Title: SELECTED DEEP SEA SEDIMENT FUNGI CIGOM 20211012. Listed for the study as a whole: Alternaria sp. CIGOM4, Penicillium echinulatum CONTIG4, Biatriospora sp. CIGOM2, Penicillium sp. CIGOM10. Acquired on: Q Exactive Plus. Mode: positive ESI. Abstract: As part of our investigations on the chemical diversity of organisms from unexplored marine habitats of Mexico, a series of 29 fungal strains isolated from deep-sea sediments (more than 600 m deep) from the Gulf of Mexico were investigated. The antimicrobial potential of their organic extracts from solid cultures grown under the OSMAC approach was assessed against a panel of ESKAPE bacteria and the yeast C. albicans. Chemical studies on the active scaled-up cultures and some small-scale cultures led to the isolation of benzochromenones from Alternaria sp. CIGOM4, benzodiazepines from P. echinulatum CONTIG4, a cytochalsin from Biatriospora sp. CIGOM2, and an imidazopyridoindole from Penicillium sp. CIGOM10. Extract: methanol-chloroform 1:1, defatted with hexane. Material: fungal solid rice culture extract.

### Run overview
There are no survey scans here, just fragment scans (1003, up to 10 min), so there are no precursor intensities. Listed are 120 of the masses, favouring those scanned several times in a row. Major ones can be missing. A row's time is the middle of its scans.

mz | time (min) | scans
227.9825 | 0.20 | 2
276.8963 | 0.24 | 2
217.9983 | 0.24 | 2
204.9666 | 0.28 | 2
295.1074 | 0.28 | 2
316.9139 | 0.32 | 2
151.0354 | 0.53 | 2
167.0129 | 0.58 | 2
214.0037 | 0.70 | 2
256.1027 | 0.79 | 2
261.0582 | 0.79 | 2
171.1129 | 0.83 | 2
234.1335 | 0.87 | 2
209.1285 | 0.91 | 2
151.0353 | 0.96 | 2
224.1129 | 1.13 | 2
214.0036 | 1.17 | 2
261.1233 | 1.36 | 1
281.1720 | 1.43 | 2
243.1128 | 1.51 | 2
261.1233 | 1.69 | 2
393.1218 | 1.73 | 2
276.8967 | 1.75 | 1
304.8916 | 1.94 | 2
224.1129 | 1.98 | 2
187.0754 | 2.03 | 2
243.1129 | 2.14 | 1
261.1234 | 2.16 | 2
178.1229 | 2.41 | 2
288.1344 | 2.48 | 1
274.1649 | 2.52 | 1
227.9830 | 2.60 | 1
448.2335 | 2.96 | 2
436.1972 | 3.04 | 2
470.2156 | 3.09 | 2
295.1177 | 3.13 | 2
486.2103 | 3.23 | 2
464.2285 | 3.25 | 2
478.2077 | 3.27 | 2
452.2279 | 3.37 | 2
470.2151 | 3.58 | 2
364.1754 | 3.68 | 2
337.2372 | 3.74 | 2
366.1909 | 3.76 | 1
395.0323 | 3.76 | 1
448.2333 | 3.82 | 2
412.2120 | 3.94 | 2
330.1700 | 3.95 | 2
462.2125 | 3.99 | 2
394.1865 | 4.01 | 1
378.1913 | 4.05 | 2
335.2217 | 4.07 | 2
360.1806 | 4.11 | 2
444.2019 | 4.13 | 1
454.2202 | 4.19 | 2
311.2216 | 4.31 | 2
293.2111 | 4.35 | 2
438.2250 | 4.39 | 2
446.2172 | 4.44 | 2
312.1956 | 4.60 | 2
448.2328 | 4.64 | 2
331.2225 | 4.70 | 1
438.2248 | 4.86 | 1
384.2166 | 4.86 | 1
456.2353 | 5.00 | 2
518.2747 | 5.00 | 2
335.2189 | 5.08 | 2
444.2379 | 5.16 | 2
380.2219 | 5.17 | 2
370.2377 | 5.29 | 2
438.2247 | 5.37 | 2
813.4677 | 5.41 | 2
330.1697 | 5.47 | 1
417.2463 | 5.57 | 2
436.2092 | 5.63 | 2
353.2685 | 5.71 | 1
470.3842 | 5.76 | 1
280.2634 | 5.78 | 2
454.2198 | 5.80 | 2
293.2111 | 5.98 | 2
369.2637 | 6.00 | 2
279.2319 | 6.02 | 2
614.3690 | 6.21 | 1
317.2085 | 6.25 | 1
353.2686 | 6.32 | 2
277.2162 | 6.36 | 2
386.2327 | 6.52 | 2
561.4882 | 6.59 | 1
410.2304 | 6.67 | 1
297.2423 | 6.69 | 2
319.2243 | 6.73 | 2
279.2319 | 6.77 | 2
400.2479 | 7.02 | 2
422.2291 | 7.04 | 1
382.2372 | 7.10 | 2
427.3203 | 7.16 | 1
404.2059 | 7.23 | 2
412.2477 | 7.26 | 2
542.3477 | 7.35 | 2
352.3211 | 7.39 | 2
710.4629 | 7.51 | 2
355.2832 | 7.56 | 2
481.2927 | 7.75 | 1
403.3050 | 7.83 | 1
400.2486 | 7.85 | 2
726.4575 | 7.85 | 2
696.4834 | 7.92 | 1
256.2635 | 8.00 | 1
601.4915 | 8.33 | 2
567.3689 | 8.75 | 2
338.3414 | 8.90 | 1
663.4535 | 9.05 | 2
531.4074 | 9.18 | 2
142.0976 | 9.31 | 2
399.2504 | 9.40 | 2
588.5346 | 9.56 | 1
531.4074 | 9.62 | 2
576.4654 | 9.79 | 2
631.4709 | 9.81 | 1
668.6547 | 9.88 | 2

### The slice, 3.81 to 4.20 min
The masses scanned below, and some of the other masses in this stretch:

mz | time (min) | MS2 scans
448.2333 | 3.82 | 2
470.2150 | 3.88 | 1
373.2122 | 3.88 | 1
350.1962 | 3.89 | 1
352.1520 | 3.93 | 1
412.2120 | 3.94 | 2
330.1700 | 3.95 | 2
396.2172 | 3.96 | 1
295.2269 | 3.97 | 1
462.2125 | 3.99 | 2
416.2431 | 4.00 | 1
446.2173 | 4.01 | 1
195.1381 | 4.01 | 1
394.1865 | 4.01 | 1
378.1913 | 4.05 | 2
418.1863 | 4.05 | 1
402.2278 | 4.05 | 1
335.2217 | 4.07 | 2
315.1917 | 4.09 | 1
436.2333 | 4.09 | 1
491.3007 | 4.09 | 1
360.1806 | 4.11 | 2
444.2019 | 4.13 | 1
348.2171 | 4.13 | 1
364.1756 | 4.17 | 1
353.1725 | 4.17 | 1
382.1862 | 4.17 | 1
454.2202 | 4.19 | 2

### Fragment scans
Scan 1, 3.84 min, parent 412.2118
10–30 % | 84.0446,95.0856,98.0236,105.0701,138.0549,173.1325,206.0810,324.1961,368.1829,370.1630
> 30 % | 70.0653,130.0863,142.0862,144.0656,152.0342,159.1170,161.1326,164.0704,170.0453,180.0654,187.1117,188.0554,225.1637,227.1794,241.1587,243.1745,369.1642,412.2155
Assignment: C24H30NO5+; most likely C24H29NO5 as [M+H]+. No structure assigned. (p = 0.78).
Fragment ions:
70.0653 C4H8N+
84.0446 C4H6NO+
95.0856 C7H11+
98.0236 C4H4NO2+
105.0701 C8H9+
130.0863 C6H12NO2+
138.0549 C7H8NO2+
142.0862 C7H12NO2+
144.0656 C6H10NO3+
152.0342 C7H6NO3+
164.0704 C9H10NO2+
170.0453 C7H8NO4+
173.1325 C13H17+
180.0654 C9H10NO3+
187.1117 C13H15O+
188.0554 C7H10NO5+
206.0810 C11H12NO3+
225.1637 C17H21+
227.1794 C17H23+
241.1587 C17H21O+
243.1745 C17H23O+
324.1961 C21H26NO2+ (loss of C3H4O3)
412.2155 C24H30NO5+ (precursor)

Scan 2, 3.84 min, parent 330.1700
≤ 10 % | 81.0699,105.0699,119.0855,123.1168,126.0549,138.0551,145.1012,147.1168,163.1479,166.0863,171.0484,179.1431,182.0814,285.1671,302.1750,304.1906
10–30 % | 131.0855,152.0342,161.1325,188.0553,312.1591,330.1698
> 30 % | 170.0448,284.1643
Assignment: C19H24NO4+; most likely C19H23NO4 as [M+H]+. No structure assigned. (p = 0.93).
Fragment ions:
81.0699 C6H9+
105.0699 C8H9+
119.0855 C9H11+
123.1168 C9H15+
126.0549 C6H8NO2+
131.0855 C10H11+
138.0551 C7H8NO2+
145.1012 C11H13+
147.1168 C11H15+
152.0342 C7H6NO3+
163.1479 C12H19+
166.0863 C9H12NO2+
170.0448 C7H8NO4+
179.1431 C12H19O+
182.0814 C9H12NO3+
284.1643 C18H22NO2+ (loss of CH2O2)
302.1750 C18H24NO3+ (loss of CO)
312.1591 C19H22NO3+ (loss of H2O)
330.1698 C19H24NO4+ (precursor)

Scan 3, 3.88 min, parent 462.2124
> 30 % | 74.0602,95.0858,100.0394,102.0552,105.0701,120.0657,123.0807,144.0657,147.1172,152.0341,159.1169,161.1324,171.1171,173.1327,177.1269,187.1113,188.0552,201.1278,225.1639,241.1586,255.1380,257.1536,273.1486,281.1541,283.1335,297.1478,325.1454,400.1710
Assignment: Ion formula C24H32NO8+; adduct and structure open. (p = 0.96).
Fragment ions:
74.0602 C3H8NO+
95.0858 C7H11+
100.0394 C4H6NO2+
102.0552 C4H8NO2+
105.0701 C8H9+
120.0657 C4H10NO3+
123.0807 C8H11O+
144.0657 C6H10NO3+
147.1172 C11H15+
152.0341 C7H6NO3+
171.1171 C13H15+
173.1327 C13H17+
177.1269 C12H17O+
187.1113 C13H15O+
188.0552 C7H10NO5+
201.1278 C14H17O+
225.1639 C17H21+
241.1586 C17H21O+
255.1380 C17H19O2+
257.1536 C17H21O2+
273.1486 C17H21O3+
281.1541 C19H21O2+
283.1335 C18H19O3+
297.1478 C19H21O3+
325.1454 C23H19NO+•

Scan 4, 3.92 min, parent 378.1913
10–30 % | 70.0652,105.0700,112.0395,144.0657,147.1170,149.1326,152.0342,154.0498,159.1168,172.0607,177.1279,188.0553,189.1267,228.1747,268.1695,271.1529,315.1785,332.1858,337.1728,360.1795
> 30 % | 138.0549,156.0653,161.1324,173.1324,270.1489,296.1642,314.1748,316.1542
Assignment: C20H28NO6+; most likely C20H27NO6 as [M+H]+. No structure assigned. (p = 0.98).
Fragment ions:
70.0652 C4H8N+
105.0700 C8H9+
112.0395 C5H6NO2+
138.0549 C7H8NO2+
144.0657 C6H10NO3+
147.1170 C11H15+
149.1326 C11H17+
152.0342 C7H6NO3+
154.0498 C7H8NO3+
156.0653 C7H10NO3+
172.0607 C7H10NO4+
173.1324 C13H17+
177.1279 C12H17O+
188.0553 C7H10NO5+
189.1267 C13H17O+
228.1747 C16H22N+
268.1695 C18H22NO+
270.1489 C17H20NO2+
296.1642 C19H22NO2+
314.1748 C19H24NO3+ (loss of CH2O2 + H2O)
316.1542 C18H22NO4+ (loss of C2H6O2)
332.1858 C19H26NO4+ (loss of CH2O2)
360.1795 C20H26NO5+ (loss of H2O)

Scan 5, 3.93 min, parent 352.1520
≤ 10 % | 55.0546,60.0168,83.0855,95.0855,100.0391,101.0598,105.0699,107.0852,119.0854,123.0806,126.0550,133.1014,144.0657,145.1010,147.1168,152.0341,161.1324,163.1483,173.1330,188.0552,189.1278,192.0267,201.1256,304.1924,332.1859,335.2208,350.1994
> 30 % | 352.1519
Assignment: Elutes with scan 2, and together they fit one molecule, C19H23NO4, as [M+H]+ there and [M+Na]+ here. So this ion is probably C19H23NNaO4+.
Fragment ions:
55.0546 C4H7+
83.0855 C6H11+
95.0855 C7H11+
100.0391 C4H6NO2+
101.0598 C5H9O2+
105.0699 C8H9+
107.0852 C8H11+
119.0854 C9H11+
123.0806 C8H11O+
126.0550 C6H8NO2+
133.1014 C10H13+
144.0657 C6H10NO3+
145.1010 C11H13+
147.1168 C11H15+
152.0341 C7H6NO3+
163.1483 C12H19+
173.1330 C13H17+
189.1278 C13H17O+
192.0267 C7H7NNaO4+
201.1256 C12H18NaO+
352.1519 C19H23NNaO4+ (precursor)

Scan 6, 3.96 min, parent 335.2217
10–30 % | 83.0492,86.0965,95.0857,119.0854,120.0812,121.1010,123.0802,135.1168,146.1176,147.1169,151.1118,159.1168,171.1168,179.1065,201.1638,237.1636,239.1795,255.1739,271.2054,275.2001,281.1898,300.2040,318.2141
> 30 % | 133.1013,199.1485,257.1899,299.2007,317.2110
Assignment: Precursor ion composition C20H31O4+; no structure assigned.
Fragment ions:
83.0492 C5H7O+
95.0857 C7H11+
119.0854 C9H11+
121.1010 C9H13+
123.0802 C8H11O+
133.1013 C10H13+
135.1168 C10H15+
147.1169 C11H15+
151.1118 C10H15O+
171.1168 C13H15+
179.1065 C11H15O2+
199.1485 C15H19+
201.1638 C15H21+
237.1636 C18H21+
239.1795 C18H23+
255.1739 C18H23O+
257.1899 C18H25O+ (loss of C2H6O3)
271.2054 C19H27O+ (loss of CH2O2 + H2O)
275.2001 C18H27O2+ (loss of C2H4O2)
281.1898 C20H25O+ (loss of 3 H2O)
299.2007 C20H27O2+ (loss of 2 H2O)
317.2110 C20H29O3+ (loss of H2O)

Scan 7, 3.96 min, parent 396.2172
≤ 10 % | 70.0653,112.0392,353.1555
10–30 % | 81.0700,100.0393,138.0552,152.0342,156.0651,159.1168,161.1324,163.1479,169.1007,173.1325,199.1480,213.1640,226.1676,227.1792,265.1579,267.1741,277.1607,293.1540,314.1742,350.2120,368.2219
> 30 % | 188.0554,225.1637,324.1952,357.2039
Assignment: Ion formula probably C24H30NO4+. (p = 0.76).
Fragment ions:
70.0653 C4H8N+
81.0700 C6H9+
100.0393 C4H6NO2+
112.0392 C5H6NO2+
138.0552 C7H8NO2+
152.0342 C7H6NO3+
156.0651 C7H10NO3+
163.1479 C12H19+
169.1007 C13H13+
173.1325 C13H17+
199.1480 C15H19+
213.1640 C16H21+
225.1637 C17H21+
227.1792 C17H23+
265.1579 C19H21O+
267.1741 C19H23O+
293.1540 C20H21O2+
314.1742 C19H24NO3+ (loss of C5H6O)
324.1952 C21H26NO2+ (loss of C3H4O2)
350.2120 C23H28NO2+ (loss of CH2O2)
368.2219 C23H30NO3+ (loss of CO)

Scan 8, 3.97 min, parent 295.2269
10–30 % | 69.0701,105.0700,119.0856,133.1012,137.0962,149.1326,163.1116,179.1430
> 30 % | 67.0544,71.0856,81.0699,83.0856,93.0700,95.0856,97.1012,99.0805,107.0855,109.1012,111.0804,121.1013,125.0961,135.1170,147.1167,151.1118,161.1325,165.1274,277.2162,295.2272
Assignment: Ion formula C18H31O3+; adduct and structure open. (p = 1.00).
Fragment ions:
67.0544 C5H7+
69.0701 C5H9+
71.0856 C5H11+
81.0699 C6H9+
83.0856 C6H11+
93.0700 C7H9+
95.0856 C7H11+
97.1012 C7H13+
99.0805 C6H11O+
105.0700 C8H9+
107.0855 C8H11+
109.1012 C8H13+
111.0804 C7H11O+
119.0856 C9H11+
121.1013 C9H13+
125.0961 C8H13O+
133.1012 C10H13+
135.1170 C10H15+
137.0962 C9H13O+
147.1167 C11H15+
149.1326 C11H17+
151.1118 C10H15O+
163.1116 C11H15O+
165.1274 C11H17O+
179.1430 C12H19O+
277.2162 C18H29O2+ (loss of H2O)
295.2272 C18H31O3+ (precursor)

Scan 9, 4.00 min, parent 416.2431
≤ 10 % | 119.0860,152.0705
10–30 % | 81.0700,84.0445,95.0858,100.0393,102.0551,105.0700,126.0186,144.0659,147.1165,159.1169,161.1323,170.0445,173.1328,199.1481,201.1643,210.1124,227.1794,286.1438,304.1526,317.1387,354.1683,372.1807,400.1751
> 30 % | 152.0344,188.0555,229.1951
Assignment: C24H34NO5+; most likely C24H33NO5 as [M+H]+. No structure assigned. (p = 0.93).
Fragment ions:
81.0700 C6H9+
84.0445 C4H6NO+
95.0858 C7H11+
100.0393 C4H6NO2+
102.0551 C4H8NO2+
105.0700 C8H9+
119.0860 C9H11+
126.0186 C5H4NO3+
144.0659 C6H10NO3+
147.1165 C11H15+
152.0344 C7H6NO3+
152.0705 C8H10NO2+
170.0445 C7H8NO4+
173.1328 C13H17+
188.0555 C7H10NO5+
199.1481 C15H19+
201.1643 C15H21+
210.1124 C11H16NO3+
227.1794 C17H23+
229.1951 C17H25+
286.1438 C17H20NO3+
317.1387 C18H21O5+ (loss of C6H13N)
372.1807 C21H26NO5+ (loss of C3H8)

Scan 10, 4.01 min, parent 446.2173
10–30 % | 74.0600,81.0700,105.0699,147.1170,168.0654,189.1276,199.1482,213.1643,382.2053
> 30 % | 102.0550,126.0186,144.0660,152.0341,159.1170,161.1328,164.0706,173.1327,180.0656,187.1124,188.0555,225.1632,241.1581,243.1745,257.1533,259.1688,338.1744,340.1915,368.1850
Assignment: Ion formula C24H32NO7+; adduct and structure open. (p = 0.97).
Fragment ions:
74.0600 C3H8NO+
81.0700 C6H9+
102.0550 C4H8NO2+
105.0699 C8H9+
126.0186 C5H4NO3+
144.0660 C6H10NO3+
147.1170 C11H15+
152.0341 C7H6NO3+
164.0706 C9H10NO2+
168.0654 C8H10NO3+
173.1327 C13H17+
180.0656 C9H10NO3+
187.1124 C13H15O+
188.0555 C7H10NO5+
189.1276 C13H17O+
199.1482 C15H19+
213.1643 C16H21+
225.1632 C17H21+
241.1581 C17H21O+
243.1745 C17H23O+
257.1533 C17H21O2+
259.1688 C17H23O2+
338.1744 C21H24NO3+
340.1915 C21H26NO3+
368.1850 C22H26NO4+ (loss of C2H6O3)

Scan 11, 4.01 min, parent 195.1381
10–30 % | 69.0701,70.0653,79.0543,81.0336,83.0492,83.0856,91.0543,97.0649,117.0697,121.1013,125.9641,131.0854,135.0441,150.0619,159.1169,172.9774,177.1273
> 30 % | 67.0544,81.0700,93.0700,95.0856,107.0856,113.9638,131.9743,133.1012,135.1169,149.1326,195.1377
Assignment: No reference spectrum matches. Formula: undetermined. Losses from the precursor: H2O to 177.1273, CH2O2 to 149.1326, C2H4O2 to 135.1169. Low-mass fragments fit 149.1326 C11H17+, 135.1169 C10H15+, 133.1012 C10H13+, 121.1013 C9H13+, 107.0856 C8H11+, 97.0649 C6H9O+, 95.0856 C7H11+, 93.0700 C7H9+, 91.0543 C7H7+, 83.0856 C6H11+, 83.0492 C5H7O+, 81.0700 C6H9+, 81.0336 C5H5O+, 79.0543 C6H7+, 69.0701 C5H9+, 67.0544 C5H7+. Commonly read as 91.0543 (benzyl or tropylium), though other structures fit.

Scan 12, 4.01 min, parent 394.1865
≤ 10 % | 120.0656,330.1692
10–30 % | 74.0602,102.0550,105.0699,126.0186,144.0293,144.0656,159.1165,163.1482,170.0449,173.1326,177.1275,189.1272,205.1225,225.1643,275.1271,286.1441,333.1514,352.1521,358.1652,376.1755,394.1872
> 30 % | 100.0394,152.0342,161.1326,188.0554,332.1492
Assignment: C20H28NO7+; most likely C20H27NO7 as [M+H]+. No structure assigned. (p = 0.92).
Fragment ions:
74.0602 C3H8NO+
100.0394 C4H6NO2+
102.0550 C4H8NO2+
105.0699 C8H9+
120.0656 C4H10NO3+
126.0186 C5H4NO3+
144.0293 C5H6NO4+
144.0656 C6H10NO3+
152.0342 C7H6NO3+
163.1482 C12H19+
170.0449 C7H8NO4+
173.1326 C13H17+
177.1275 C12H17O+
188.0554 C7H10NO5+
189.1272 C13H17O+
205.1225 C13H17O2+
225.1643 C17H21+
275.1271 C16H19O4+
286.1441 C17H20NO3+
330.1692 C19H24NO4+ (loss of CH2O2 + H2O)
332.1492 C18H22NO5+ (loss of C2H6O2)
352.1521 C18H24O7+•
358.1652 C20H24NO5+ (loss of 2 H2O)
376.1755 C20H26NO6+ (loss of H2O)
394.1872 C20H28NO7+ (precursor)

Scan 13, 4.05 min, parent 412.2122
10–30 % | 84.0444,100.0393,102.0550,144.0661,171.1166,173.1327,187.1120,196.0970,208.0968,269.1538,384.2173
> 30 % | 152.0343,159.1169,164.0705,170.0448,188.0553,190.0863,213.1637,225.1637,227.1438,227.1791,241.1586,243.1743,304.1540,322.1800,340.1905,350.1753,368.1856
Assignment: Ion formula C24H30NO5+; adduct and structure open. (p = 0.90).
Fragment ions:
84.0444 C4H6NO+
100.0393 C4H6NO2+
102.0550 C4H8NO2+
144.0661 C6H10NO3+
152.0343 C7H6NO3+
164.0705 C9H10NO2+
170.0448 C7H8NO4+
171.1166 C13H15+
173.1327 C13H17+
187.1120 C13H15O+
188.0553 C7H10NO5+
190.0863 C11H12NO2+
196.0970 C10H14NO3+
208.0968 C11H14NO3+
213.1637 C16H21+
225.1637 C17H21+
227.1438 C16H19O+
227.1791 C17H23+
241.1586 C17H21O+
243.1743 C17H23O+
269.1538 C18H21O2+
304.1540 C17H22NO4+
322.1800 C21H24NO2+ (loss of C3H6O3)
340.1905 C21H26NO3+ (loss of C3H4O2)
350.1753 C22H24NO3+ (loss of C2H6O2)
368.1856 C22H26NO4+ (loss of C2H4O)
384.2173 C23H30NO4+ (loss of CO)

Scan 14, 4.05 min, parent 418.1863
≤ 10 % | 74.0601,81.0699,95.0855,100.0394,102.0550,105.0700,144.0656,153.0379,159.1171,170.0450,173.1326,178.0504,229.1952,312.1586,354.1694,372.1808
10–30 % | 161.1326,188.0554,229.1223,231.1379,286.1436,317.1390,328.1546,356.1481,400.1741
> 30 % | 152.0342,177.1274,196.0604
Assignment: C22H28NO7+; most likely C22H27NO7 as [M+H]+. No structure assigned. (p = 0.96).
Fragment ions:
74.0601 C3H8NO+
81.0699 C6H9+
95.0855 C7H11+
100.0394 C4H6NO2+
102.0550 C4H8NO2+
105.0700 C8H9+
144.0656 C6H10NO3+
152.0342 C7H6NO3+
170.0450 C7H8NO4+
173.1326 C13H17+
177.1274 C12H17O+
178.0504 C9H8NO3+
188.0554 C7H10NO5+
196.0604 C9H10NO4+
229.1223 C15H17O2+
229.1952 C17H25+
231.1379 C15H19O2+
286.1436 C17H20NO3+
312.1586 C19H22NO3+
317.1390 C18H21O5+
328.1546 C19H22NO4+ (loss of C3H6O3)
354.1694 C21H24NO4+ (loss of CH2O2 + H2O)
372.1808 C21H26NO5+ (loss of CH2O2)

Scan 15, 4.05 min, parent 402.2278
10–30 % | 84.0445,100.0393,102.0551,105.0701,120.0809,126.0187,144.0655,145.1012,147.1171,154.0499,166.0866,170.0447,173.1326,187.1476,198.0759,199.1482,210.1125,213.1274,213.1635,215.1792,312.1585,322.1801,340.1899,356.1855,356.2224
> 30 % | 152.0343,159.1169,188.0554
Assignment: Ion formula C23H32NO5+; adduct and structure open. (p = 1.00).
Fragment ions:
84.0445 C4H6NO+
100.0393 C4H6NO2+
102.0551 C4H8NO2+
105.0701 C8H9+
120.0809 C8H10N+
126.0187 C5H4NO3+
144.0655 C6H10NO3+
145.1012 C11H13+
147.1171 C11H15+
152.0343 C7H6NO3+
154.0499 C7H8NO3+
166.0866 C9H12NO2+
170.0447 C7H8NO4+
173.1326 C13H17+
187.1476 C14H19+
188.0554 C7H10NO5+
198.0759 C9H12NO4+
199.1482 C15H19+
210.1125 C11H16NO3+
213.1274 C15H17O+
213.1635 C16H21+
215.1792 C16H23+
322.1801 C21H24NO2+
340.1899 C21H26NO3+ (loss of C2H6O2)
356.1855 C21H26NO4+ (loss of C2H6O)
356.2224 C22H30NO3+ (loss of CH2O2)

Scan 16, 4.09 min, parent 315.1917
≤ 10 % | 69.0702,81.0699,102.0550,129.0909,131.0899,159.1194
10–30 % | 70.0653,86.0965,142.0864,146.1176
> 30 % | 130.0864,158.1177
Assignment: Ion formula probably C15H27N2O5+. (p = 0.59). Likely class: Carboxylic acids and derivatives.
Fragment ions:
69.0702 C5H9+
70.0653 C4H8N+
81.0699 C6H9+
86.0965 C5H12N+
102.0550 C4H8NO2+
129.0909 C7H13O2+
130.0864 C6H12NO2+
142.0864 C7H12NO2+
146.1176 C7H16NO2+
158.1177 C8H16NO2+

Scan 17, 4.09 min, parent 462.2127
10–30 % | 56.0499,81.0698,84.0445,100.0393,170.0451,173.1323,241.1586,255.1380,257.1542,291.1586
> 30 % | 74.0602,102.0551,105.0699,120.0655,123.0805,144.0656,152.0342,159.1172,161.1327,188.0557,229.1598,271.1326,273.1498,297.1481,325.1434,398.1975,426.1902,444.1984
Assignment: Ion formula C24H32NO8+; adduct and structure open. (p = 0.90).
Fragment ions:
56.0499 C3H6N+
74.0602 C3H8NO+
81.0698 C6H9+
84.0445 C4H6NO+
100.0393 C4H6NO2+
102.0551 C4H8NO2+
105.0699 C8H9+
120.0655 C4H10NO3+
123.0805 C8H11O+
144.0656 C6H10NO3+
152.0342 C7H6NO3+
170.0451 C7H8NO4+
173.1323 C13H17+
188.0557 C7H10NO5+
229.1598 C16H21O+
241.1586 C17H21O+
255.1380 C17H19O2+
257.1542 C17H21O2+
271.1326 C17H19O3+
291.1586 C17H23O4+
297.1481 C19H21O3+
325.1434 C20H21O4+
398.1975 C23H28NO5+ (loss of CH2O2 + H2O)
426.1902 C24H28NO6+ (loss of 2 H2O)

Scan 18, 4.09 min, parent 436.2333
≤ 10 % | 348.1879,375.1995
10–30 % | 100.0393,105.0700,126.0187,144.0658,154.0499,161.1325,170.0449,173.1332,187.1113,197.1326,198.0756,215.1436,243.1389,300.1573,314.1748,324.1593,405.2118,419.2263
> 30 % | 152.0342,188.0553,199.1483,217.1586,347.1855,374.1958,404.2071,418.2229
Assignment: C23H34NO7+; most likely C23H33NO7 as [M+H]+. No structure assigned. (p = 0.98).
Fragment ions:
100.0393 C4H6NO2+
105.0700 C8H9+
126.0187 C5H4NO3+
144.0658 C6H10NO3+
152.0342 C7H6NO3+
154.0499 C7H8NO3+
170.0449 C7H8NO4+
173.1332 C13H17+
187.1113 C13H15O+
188.0553 C7H10NO5+
197.1326 C15H17+
198.0756 C9H12NO4+
199.1483 C15H19+
215.1436 C15H19O+
217.1586 C15H21O+
243.1389 C16H19O2+
300.1573 C15H24O6+•
314.1748 C19H24NO3+
324.1593 C20H22NO3+
347.1855 C20H27O5+ (loss of C3H7NO2)
374.1958 C21H28NO5+ (loss of C2H6O2)
404.2071 C22H30NO6+ (loss of CH4O)
418.2229 C23H32NO6+ (loss of H2O)

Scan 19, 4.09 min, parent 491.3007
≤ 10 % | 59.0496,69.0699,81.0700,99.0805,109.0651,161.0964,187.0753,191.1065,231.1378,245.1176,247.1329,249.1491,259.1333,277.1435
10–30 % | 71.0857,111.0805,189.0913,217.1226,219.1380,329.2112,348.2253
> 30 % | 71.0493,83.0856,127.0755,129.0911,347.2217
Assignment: Ion formula probably C28H43O7+. (p = 0.81).
Fragment ions:
59.0496 C3H7O+
69.0699 C5H9+
71.0493 C4H7O+
71.0857 C5H11+
81.0700 C6H9+
83.0856 C6H11+
99.0805 C6H11O+
109.0651 C7H9O+
111.0805 C7H11O+
127.0755 C7H11O2+
129.0911 C7H13O2+
161.0964 C11H13O+
187.0753 C12H11O2+
189.0913 C12H13O2+
191.1065 C12H15O2+
217.1226 C14H17O2+
219.1380 C14H19O2+
231.1378 C15H19O2+
245.1176 C15H17O3+
247.1329 C15H19O3+
249.1491 C15H21O3+
259.1333 C16H19O3+
277.1435 C16H21O4+
329.2112 C21H29O3+
347.2217 C21H31O4+

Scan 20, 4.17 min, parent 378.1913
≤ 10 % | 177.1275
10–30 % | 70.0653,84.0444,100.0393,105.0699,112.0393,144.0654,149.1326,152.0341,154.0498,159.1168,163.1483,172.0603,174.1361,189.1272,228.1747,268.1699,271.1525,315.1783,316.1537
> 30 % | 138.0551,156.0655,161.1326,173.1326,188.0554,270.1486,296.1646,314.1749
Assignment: C20H28NO6+; most likely C20H27NO6 as [M+H]+. No structure assigned. (p = 0.98).
Fragment ions:
70.0653 C4H8N+
84.0444 C4H6NO+
100.0393 C4H6NO2+
105.0699 C8H9+
112.0393 C5H6NO2+
138.0551 C7H8NO2+
144.0654 C6H10NO3+
149.1326 C11H17+
152.0341 C7H6NO3+
154.0498 C7H8NO3+
156.0655 C7H10NO3+
163.1483 C12H19+
172.0603 C7H10NO4+
173.1326 C13H17+
177.1275 C12H17O+
188.0554 C7H10NO5+
189.1272 C13H17O+
228.1747 C16H22N+
268.1699 C18H22NO+
270.1486 C17H20NO2+
296.1646 C19H22NO2+
314.1749 C19H24NO3+ (loss of CH2O2 + H2O)
316.1537 C18H22NO4+ (loss of C2H6O2)

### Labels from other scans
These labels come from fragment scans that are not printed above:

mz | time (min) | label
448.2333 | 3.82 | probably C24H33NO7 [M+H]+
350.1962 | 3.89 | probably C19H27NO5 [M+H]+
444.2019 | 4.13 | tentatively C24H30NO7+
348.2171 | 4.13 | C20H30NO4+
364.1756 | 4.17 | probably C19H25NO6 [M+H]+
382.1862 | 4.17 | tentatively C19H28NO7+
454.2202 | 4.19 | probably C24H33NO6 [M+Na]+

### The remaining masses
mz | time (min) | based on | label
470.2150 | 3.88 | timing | probably [M+Na]+ of the molecule that gives 448.2333 (C24H33NO7)
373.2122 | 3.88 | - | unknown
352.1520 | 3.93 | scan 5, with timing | probably [M+Na]+ of the molecule that gives 330.1700 (C19H23NO4)
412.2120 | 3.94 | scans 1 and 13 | probably C24H29NO5 [M+H]+
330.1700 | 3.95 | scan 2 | probably C19H23NO4 [M+H]+
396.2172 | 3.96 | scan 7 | tentatively C24H30NO4+
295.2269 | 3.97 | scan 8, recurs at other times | C18H31O3+ (perhaps background, or a peak's tail)
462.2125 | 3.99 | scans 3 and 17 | C24H32NO8+
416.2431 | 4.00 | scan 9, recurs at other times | probably C24H33NO5 [M+H]+ (perhaps background, or a peak's tail)
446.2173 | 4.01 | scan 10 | C24H32NO7+
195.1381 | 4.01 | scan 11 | unknown
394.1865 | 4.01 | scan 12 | probably C20H27NO7 [M+H]+
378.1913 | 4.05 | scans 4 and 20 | probably C20H27NO6 [M+H]+
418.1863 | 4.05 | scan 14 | probably C22H27NO7 [M+H]+
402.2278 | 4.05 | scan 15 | C23H32NO5+
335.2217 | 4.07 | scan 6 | C20H31O4+
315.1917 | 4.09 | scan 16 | tentatively C15H27N2O5+
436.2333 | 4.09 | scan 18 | probably C23H33NO7 [M+H]+
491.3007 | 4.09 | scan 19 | tentatively C28H43O7+
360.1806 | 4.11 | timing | probably [M+H-H2O]+ of the molecule that gives 378.1913 (C20H27NO6)
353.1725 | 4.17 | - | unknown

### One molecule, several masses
- At 3.82 min, 2 masses probably come from one molecule, C24H33NO7: 448.2333 [M+H]+ and 470.2150 [M+Na]+.
- At 3.95 min, 2 masses probably come from one molecule, C19H23NO4: 330.1700 [M+H]+ and 352.1520 [M+Na]+.
- At 4.05 min, 2 masses probably come from one molecule, C20H27NO6: 378.1913 [M+H]+ and 360.1806 [M+H-H2O]+.